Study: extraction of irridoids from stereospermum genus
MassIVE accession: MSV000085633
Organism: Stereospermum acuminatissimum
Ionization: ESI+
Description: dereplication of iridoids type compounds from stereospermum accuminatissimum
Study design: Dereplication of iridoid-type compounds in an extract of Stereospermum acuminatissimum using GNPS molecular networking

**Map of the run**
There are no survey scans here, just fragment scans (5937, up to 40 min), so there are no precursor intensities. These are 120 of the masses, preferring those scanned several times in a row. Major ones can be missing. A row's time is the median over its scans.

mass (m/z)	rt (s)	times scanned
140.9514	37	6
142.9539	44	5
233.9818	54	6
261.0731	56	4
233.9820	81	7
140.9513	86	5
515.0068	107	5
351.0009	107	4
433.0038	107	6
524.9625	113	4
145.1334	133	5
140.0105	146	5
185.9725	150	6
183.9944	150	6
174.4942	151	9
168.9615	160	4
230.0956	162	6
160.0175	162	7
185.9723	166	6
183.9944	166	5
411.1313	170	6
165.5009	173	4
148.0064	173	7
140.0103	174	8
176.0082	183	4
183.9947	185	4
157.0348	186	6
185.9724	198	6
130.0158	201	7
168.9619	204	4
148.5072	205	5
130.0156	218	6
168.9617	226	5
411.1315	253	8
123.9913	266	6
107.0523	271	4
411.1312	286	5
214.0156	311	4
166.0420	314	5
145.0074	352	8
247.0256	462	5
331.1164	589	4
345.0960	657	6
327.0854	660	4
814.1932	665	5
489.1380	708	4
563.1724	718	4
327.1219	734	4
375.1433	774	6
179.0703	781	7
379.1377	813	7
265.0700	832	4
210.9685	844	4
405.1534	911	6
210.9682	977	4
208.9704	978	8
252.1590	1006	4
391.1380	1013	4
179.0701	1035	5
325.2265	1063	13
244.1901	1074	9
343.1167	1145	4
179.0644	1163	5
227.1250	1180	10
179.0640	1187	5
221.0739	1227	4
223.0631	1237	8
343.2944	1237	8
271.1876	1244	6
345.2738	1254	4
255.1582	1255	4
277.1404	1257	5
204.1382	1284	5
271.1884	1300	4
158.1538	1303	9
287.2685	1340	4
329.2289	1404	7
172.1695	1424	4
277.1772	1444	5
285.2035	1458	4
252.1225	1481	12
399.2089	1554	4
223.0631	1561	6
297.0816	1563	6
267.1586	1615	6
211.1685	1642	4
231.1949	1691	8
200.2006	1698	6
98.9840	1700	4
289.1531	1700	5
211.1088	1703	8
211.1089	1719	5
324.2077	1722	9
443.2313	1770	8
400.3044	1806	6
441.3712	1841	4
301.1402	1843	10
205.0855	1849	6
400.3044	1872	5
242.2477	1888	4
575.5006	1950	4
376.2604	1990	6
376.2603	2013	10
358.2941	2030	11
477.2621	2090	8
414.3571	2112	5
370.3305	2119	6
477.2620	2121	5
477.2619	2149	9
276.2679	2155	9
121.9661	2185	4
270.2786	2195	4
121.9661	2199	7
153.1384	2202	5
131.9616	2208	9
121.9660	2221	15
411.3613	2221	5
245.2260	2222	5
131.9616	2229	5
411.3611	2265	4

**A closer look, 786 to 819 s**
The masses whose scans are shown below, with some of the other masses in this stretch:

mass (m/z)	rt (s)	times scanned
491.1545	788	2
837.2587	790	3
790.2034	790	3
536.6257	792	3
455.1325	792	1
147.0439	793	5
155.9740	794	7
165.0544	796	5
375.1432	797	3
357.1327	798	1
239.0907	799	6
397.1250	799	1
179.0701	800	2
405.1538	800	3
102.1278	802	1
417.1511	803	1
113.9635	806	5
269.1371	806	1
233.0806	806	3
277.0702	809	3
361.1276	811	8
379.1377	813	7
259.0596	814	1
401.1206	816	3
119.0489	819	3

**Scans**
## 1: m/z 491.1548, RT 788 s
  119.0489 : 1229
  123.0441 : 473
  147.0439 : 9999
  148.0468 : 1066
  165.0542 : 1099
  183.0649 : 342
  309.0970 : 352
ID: Ion formula C24H27O11+; adduct and structure open.
Peak assignments:
m/z 119.0489 C8H7O+
m/z 123.0441 C7H7O2+
m/z 147.0439 C9H7O2+
m/z 165.0542 C9H9O3+

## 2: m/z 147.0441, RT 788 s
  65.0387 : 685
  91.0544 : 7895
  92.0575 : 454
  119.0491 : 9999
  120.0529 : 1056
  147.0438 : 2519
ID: Ion formula C9H7O2+; adduct and structure open.
Peak assignments:
m/z 65.0387 C5H5+ loss of C4H2O2
m/z 91.0544 C7H7+ loss of C2O2
m/z 119.0491 C8H7O+ loss of CO
m/z 147.0438 C9H7O2+ precursor

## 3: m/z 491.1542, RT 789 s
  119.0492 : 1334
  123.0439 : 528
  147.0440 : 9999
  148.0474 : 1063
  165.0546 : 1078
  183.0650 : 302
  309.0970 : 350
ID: Ion formula C24H27O11+; adduct and structure open.
Peak assignments:
m/z 119.0492 C8H7O+
m/z 123.0439 C7H7O2+
m/z 147.0440 C9H7O2+
m/z 165.0546 C9H9O3+

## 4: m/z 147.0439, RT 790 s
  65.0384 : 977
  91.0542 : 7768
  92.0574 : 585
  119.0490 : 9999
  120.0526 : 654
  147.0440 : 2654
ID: Ion formula C9H7O2+; adduct and structure open.
Peak assignments:
m/z 65.0384 C5H5+ loss of C4H2O2
m/z 91.0542 C7H7+ loss of C2O2
m/z 119.0490 C8H7O+ loss of CO
m/z 147.0440 C9H7O2+ precursor

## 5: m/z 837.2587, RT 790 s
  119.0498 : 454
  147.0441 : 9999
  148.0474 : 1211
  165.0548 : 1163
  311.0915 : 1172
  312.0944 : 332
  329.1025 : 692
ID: Level 4: C42H44O18 | [M+H]+.
Peak assignments:
m/z 119.0498 C8H7O+
m/z 147.0441 C9H7O2+
m/z 165.0548 C9H9O3+
m/z 311.0915 C18H15O5+
m/z 329.1025 C18H17O6+

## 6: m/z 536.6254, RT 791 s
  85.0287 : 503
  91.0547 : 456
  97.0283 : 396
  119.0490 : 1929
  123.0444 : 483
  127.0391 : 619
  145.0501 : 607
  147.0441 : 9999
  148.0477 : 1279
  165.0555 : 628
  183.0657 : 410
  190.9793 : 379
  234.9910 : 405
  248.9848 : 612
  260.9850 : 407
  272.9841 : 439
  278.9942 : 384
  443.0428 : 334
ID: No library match. Formula: undetermined. Small ions: 127.0391 C6H7O3+, 85.0287 C4H5O2+.

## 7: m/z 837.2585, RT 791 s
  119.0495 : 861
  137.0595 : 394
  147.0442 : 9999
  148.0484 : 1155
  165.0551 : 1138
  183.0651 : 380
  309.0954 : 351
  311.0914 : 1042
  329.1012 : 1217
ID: Formula only (level 4): C42H44O18, [M+H]+.
Peak assignments:
m/z 119.0495 C8H7O+
m/z 147.0442 C9H7O2+
m/z 165.0551 C9H9O3+
m/z 311.0914 C18H15O5+
m/z 329.1012 C18H17O6+

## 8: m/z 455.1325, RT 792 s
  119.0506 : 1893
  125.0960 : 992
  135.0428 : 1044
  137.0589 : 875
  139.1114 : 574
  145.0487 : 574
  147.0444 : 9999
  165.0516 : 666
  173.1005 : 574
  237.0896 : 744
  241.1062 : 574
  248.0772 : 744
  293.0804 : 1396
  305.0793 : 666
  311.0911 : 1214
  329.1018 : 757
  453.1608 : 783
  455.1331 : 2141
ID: Best ion formula, uncertain: C24H23O9+.
Peak assignments:
m/z 125.0960 C8H13O+
m/z 137.0589 C8H9O2+
m/z 139.1114 C9H15O+
m/z 145.0487 C6H9O4+
m/z 147.0444 C9H7O2+
m/z 241.1062 C12H17O5+
m/z 293.0804 C18H13O4+
m/z 311.0911 C18H15O5+
m/z 329.1018 C18H17O6+
m/z 455.1331 C24H23O9+ precursor

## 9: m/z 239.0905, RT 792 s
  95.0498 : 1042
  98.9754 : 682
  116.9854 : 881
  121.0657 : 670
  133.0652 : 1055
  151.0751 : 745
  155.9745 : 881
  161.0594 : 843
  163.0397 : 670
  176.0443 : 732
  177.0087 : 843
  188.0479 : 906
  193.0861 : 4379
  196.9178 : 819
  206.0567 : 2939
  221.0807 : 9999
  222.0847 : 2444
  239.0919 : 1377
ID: Ion formula C12H15O5+; adduct and structure open.
Peak assignments:
m/z 95.0498 C6H7O+
m/z 121.0657 C8H9O+
m/z 133.0652 C9H9O+
m/z 151.0751 C9H11O2+ loss of C3H4O3
m/z 161.0594 C10H9O2+ loss of C2H6O3
m/z 163.0397 C9H7O3+ loss of C3H8O2
m/z 193.0861 C11H13O3+ loss of CH2O2
m/z 206.0567 C11H10O4+•
m/z 221.0807 C12H13O4+ loss of H2O
m/z 239.0919 C12H15O5+ precursor

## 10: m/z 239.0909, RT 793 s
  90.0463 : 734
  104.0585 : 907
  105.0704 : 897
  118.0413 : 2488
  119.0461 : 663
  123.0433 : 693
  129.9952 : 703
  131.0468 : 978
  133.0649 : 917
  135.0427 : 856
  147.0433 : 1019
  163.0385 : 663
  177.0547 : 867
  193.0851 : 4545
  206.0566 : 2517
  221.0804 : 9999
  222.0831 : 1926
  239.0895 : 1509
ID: Ion formula C12H15O5+; adduct and structure open.
Peak assignments:
m/z 105.0704 C8H9+
m/z 118.0413 C8H6O+•
m/z 123.0433 C7H7O2+
m/z 133.0649 C9H9O+
m/z 147.0433 C9H7O2+ loss of C3H8O3
m/z 163.0385 C9H7O3+ loss of C3H8O2
m/z 177.0547 C10H9O3+ loss of C2H6O2
m/z 193.0851 C11H13O3+ loss of CH2O2
m/z 206.0566 C11H10O4+•
m/z 221.0804 C12H13O4+ loss of H2O
m/z 239.0895 C12H15O5+ precursor

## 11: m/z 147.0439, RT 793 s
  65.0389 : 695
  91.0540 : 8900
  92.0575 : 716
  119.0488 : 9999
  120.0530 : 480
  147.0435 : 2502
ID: Ion formula C9H7O2+; adduct and structure open.
Peak assignments:
m/z 65.0389 C5H5+ loss of C4H2O2
m/z 91.0540 C7H7+ loss of C2O2
m/z 119.0488 C8H7O+ loss of CO
m/z 147.0435 C9H7O2+ precursor

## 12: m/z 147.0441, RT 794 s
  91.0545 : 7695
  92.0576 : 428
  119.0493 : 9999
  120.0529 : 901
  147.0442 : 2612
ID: Ion formula C9H7O2+; adduct and structure open.
Peak assignments:
m/z 91.0545 C7H7+ loss of C2O2
m/z 119.0493 C8H7O+ loss of CO
m/z 147.0442 C9H7O2+ precursor

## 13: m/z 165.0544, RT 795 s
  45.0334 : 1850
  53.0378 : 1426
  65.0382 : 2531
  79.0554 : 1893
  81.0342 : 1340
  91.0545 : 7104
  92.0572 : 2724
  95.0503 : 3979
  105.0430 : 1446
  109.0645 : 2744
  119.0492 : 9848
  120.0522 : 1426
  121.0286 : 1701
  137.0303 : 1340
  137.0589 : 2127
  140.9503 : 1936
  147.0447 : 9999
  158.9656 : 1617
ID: Ion formula C9H9O3+; adduct and structure open.
Peak assignments:
m/z 45.0334 C2H5O+
m/z 53.0378 C4H5+
m/z 65.0382 C5H5+
m/z 81.0342 C5H5O+ loss of C4H4O2
m/z 91.0545 C7H7+ loss of C2H2O3
m/z 109.0645 C7H9O+ loss of C2O2
m/z 119.0492 C8H7O+ loss of CH2O2
m/z 121.0286 C7H5O2+ loss of C2H4O
m/z 137.0589 C8H9O2+ loss of CO
m/z 147.0447 C9H7O2+ loss of H2O

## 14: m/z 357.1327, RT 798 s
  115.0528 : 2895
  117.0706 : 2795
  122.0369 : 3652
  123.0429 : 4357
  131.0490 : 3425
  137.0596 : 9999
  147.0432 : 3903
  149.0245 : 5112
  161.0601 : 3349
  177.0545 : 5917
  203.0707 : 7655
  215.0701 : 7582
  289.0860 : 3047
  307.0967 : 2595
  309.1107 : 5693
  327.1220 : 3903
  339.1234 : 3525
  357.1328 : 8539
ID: Best ion formula, uncertain: C20H21O6+.
Peak assignments:
m/z 117.0706 C9H9+
m/z 122.0369 C7H6O2+•
m/z 131.0490 C9H7O+
m/z 137.0596 C8H9O2+
m/z 147.0432 C9H7O2+
m/z 161.0601 C10H9O2+
m/z 177.0545 C10H9O3+
m/z 203.0707 C12H11O3+
m/z 215.0701 C13H11O3+
m/z 289.0860 C19H13O3+
m/z 307.0967 C19H15O4+
m/z 327.1220 C19H19O5+ loss of CH2O
m/z 339.1234 C20H19O5+ loss of H2O
m/z 357.1328 C20H21O6+ precursor

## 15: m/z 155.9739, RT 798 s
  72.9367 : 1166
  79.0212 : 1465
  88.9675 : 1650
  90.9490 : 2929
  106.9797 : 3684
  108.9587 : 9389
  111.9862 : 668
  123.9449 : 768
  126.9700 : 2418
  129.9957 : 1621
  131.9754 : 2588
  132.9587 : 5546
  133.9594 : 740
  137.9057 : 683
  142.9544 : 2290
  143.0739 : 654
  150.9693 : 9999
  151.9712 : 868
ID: Likely inorganic or metal-containing ion.

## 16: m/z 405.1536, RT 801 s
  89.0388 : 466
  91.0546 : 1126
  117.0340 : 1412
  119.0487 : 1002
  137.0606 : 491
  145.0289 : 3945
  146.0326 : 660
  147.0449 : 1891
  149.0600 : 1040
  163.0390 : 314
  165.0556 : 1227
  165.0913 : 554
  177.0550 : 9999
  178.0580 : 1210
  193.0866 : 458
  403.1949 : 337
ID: C21H25O8+; most likely C21H24O8 as [M+H]+. No structure assigned. Class: Cinnamic acids and derivatives.
Peak assignments:
m/z 89.0388 C7H5+
m/z 91.0546 C7H7+
m/z 117.0340 C8H5O+
m/z 119.0487 C8H7O+
m/z 137.0606 C8H9O2+
m/z 145.0289 C9H5O2+
m/z 147.0449 C9H7O2+
m/z 149.0600 C9H9O2+
m/z 165.0556 C9H9O3+
m/z 165.0913 C10H13O2+
m/z 177.0550 C10H9O3+
m/z 193.0866 C11H13O3+

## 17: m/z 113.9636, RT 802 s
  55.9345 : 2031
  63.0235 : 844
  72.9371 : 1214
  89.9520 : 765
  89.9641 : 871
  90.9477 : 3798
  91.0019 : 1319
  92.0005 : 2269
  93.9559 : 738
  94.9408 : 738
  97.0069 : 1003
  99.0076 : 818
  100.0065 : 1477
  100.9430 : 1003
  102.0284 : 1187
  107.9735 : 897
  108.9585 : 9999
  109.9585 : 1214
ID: Likely inorganic or metal-containing ion.

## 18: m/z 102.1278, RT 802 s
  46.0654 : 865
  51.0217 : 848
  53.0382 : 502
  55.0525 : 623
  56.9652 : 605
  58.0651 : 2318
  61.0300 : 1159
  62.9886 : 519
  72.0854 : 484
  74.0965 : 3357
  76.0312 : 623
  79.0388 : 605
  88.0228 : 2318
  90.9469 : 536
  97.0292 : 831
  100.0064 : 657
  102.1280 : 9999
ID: Best ion formula, uncertain: C6H16N+.

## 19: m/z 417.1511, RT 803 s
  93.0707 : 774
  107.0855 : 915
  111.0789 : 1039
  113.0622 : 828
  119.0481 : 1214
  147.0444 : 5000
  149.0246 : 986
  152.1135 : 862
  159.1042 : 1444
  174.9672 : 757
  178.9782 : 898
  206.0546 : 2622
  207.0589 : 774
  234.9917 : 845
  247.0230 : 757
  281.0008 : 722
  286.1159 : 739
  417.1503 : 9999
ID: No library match. Formula: undetermined. Small ions: 107.0855 C8H11+.

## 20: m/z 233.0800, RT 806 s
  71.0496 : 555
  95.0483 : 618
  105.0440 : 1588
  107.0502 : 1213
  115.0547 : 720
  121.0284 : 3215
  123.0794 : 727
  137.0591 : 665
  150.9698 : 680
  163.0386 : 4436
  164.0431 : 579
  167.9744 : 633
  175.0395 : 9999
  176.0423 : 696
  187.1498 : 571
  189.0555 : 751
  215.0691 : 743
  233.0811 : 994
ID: C13H13O4+; most likely C13H12O4 as [M+H]+. No structure assigned.
Peak assignments:
m/z 71.0496 C4H7O+
m/z 95.0483 C6H7O+
m/z 115.0547 C9H7+
m/z 121.0284 C7H5O2+
m/z 137.0591 C8H9O2+ loss of C5H4O2
m/z 163.0386 C9H7O3+ loss of C4H6O
m/z 175.0395 C10H7O3+ loss of C3H6O
m/z 189.0555 C11H9O3+ loss of C2H4O
m/z 233.0811 C13H13O4+ precursor

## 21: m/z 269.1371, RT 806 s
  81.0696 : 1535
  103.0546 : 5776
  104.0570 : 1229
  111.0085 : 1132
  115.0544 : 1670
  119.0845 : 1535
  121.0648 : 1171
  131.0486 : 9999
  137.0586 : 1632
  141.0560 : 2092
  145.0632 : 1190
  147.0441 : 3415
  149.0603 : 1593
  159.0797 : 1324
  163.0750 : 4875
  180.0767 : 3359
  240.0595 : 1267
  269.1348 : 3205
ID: Best ion formula, uncertain: C14H21O5+.
Peak assignments:
m/z 81.0696 C6H9+
m/z 103.0546 C8H7+
m/z 111.0085 C5H3O3+
m/z 115.0544 C9H7+
m/z 121.0648 C8H9O+
m/z 131.0486 C9H7O+
m/z 147.0441 C9H7O2+
m/z 149.0603 C9H9O2+
m/z 159.0797 C11H11O+
m/z 163.0750 C10H11O2+

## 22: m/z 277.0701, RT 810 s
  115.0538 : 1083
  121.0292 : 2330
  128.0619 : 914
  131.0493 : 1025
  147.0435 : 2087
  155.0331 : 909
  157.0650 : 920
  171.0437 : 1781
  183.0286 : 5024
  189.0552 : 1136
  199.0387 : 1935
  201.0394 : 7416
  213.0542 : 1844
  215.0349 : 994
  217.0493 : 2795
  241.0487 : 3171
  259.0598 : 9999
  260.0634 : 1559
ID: C14H13O6+; most likely C14H12O6 as [M+H]+. No structure assigned.
Peak assignments:
m/z 115.0538 C9H7+
m/z 121.0292 C7H5O2+
m/z 131.0493 C9H7O+
m/z 147.0435 C9H7O2+
m/z 155.0331 C7H7O4+
m/z 157.0650 C11H9O+
m/z 171.0437 C11H7O2+
m/z 183.0286 C8H7O5+ loss of C6H6O
m/z 189.0552 C11H9O3+ loss of C3H4O3
m/z 199.0387 C12H7O3+ loss of C2H6O3
m/z 201.0394 C8H9O6+ loss of C6H4
m/z 213.0542 C13H9O3+ loss of CH2O2 + H2O
m/z 215.0349 C12H7O4+ loss of C2H6O2
m/z 217.0493 C12H9O4+ loss of C2H4O2
m/z 241.0487 C14H9O4+ loss of 2 H2O
m/z 259.0598 C14H11O5+ loss of H2O

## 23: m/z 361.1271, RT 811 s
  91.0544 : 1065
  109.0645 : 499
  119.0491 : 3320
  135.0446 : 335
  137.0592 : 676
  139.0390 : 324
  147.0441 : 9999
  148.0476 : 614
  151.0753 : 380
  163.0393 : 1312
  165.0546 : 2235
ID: C19H21O7+; most likely C19H20O7 as [M+H]+. No structure assigned.
Peak assignments:
m/z 91.0544 C7H7+
m/z 109.0645 C7H9O+
m/z 119.0491 C8H7O+
m/z 137.0592 C8H9O2+
m/z 147.0441 C9H7O2+
m/z 163.0393 C9H7O3+
m/z 165.0546 C9H9O3+

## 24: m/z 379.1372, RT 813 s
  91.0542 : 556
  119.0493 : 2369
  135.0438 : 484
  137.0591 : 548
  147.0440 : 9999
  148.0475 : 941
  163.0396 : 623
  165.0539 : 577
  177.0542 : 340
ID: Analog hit: Glucopyranose, 1-O-[(2E)-3-(2-hydroxyphenyl)-1-oxo-2-propen-1-yl]- | O=C(C=Cc1ccccc1O)OC1OC(CO)C(O)C(O)C1O | [M+H-H2O]+ | delta +70.0419 | +C4H6O. Ion formula C19H23O8+. The scaffold is a hypothesis.
Peak assignments:
m/z 91.0542 C7H7+
m/z 119.0493 C8H7O+
m/z 147.0440 C9H7O2+
m/z 165.0539 C9H9O3+

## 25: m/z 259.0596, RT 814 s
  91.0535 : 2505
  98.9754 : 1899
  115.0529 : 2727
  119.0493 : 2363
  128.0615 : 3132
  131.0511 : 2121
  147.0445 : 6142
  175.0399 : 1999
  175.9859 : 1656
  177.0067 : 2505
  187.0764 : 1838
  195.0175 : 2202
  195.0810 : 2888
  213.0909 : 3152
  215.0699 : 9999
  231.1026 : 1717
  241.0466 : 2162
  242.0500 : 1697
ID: Elutes with scan 22, and the two masses fit one molecule, C14H12O6, as [M+H]+ there and [M+H-H2O]+ here. So this ion is probably C14H11O5+.

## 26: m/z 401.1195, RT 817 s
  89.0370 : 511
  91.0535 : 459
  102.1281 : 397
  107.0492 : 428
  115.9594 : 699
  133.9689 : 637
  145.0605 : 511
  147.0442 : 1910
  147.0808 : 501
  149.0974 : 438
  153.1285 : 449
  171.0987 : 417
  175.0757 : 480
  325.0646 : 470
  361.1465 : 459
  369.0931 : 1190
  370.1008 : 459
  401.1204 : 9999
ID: Best ion formula, uncertain: C19H22NaO8+.

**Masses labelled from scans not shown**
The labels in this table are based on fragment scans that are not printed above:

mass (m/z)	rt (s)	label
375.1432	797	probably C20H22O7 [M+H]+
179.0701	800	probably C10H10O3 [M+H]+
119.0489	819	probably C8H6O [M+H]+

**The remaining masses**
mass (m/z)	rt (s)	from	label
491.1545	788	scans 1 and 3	C24H27O11+
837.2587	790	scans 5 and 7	probably C42H44O18 [M+H]+
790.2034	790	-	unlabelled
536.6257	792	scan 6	unlabelled
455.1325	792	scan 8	tentatively C24H23O9+
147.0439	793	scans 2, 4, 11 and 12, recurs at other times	C9H7O2+ (perhaps background, or a peak's tail)
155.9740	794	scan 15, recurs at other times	probably an inorganic or metal-containing ion (perhaps background, or a peak's tail)
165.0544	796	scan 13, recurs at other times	C9H9O3+ (perhaps background, or a peak's tail)
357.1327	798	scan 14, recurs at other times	tentatively C20H21O6+ (perhaps background, or a peak's tail)
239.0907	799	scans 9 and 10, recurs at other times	C12H15O5+ (perhaps background, or a peak's tail)
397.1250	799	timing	probably [M+Na]+ of the molecule that gives 375.1432 (C20H22O7)
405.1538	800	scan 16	probably C21H24O8 [M+H]+
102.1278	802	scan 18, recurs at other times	tentatively C6H16N+ (perhaps background, or a peak's tail)
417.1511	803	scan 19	unlabelled
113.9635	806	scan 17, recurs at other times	probably an inorganic or metal-containing ion (perhaps background, or a peak's tail)
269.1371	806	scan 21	tentatively C14H21O5+
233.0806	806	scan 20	probably C13H12O4 [M+H]+
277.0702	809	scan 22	probably C14H12O6 [M+H]+
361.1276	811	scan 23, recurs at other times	probably C19H20O7 [M+H]+ (perhaps background, or a peak's tail)
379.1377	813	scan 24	C19H23O8+
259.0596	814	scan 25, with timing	probably [M+H-H2O]+ of the molecule that gives 277.0702 (C14H12O6)
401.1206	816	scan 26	tentatively C19H22NaO8+

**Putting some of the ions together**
- At 797 s, 2 masses probably come from one molecule, C20H22O7: 375.1432 [M+H]+ and 397.1250 [M+Na]+.
- At 809 s, 2 masses probably come from one molecule, C14H12O6: 277.0702 [M+H]+ and 259.0596 [M+H-H2O]+.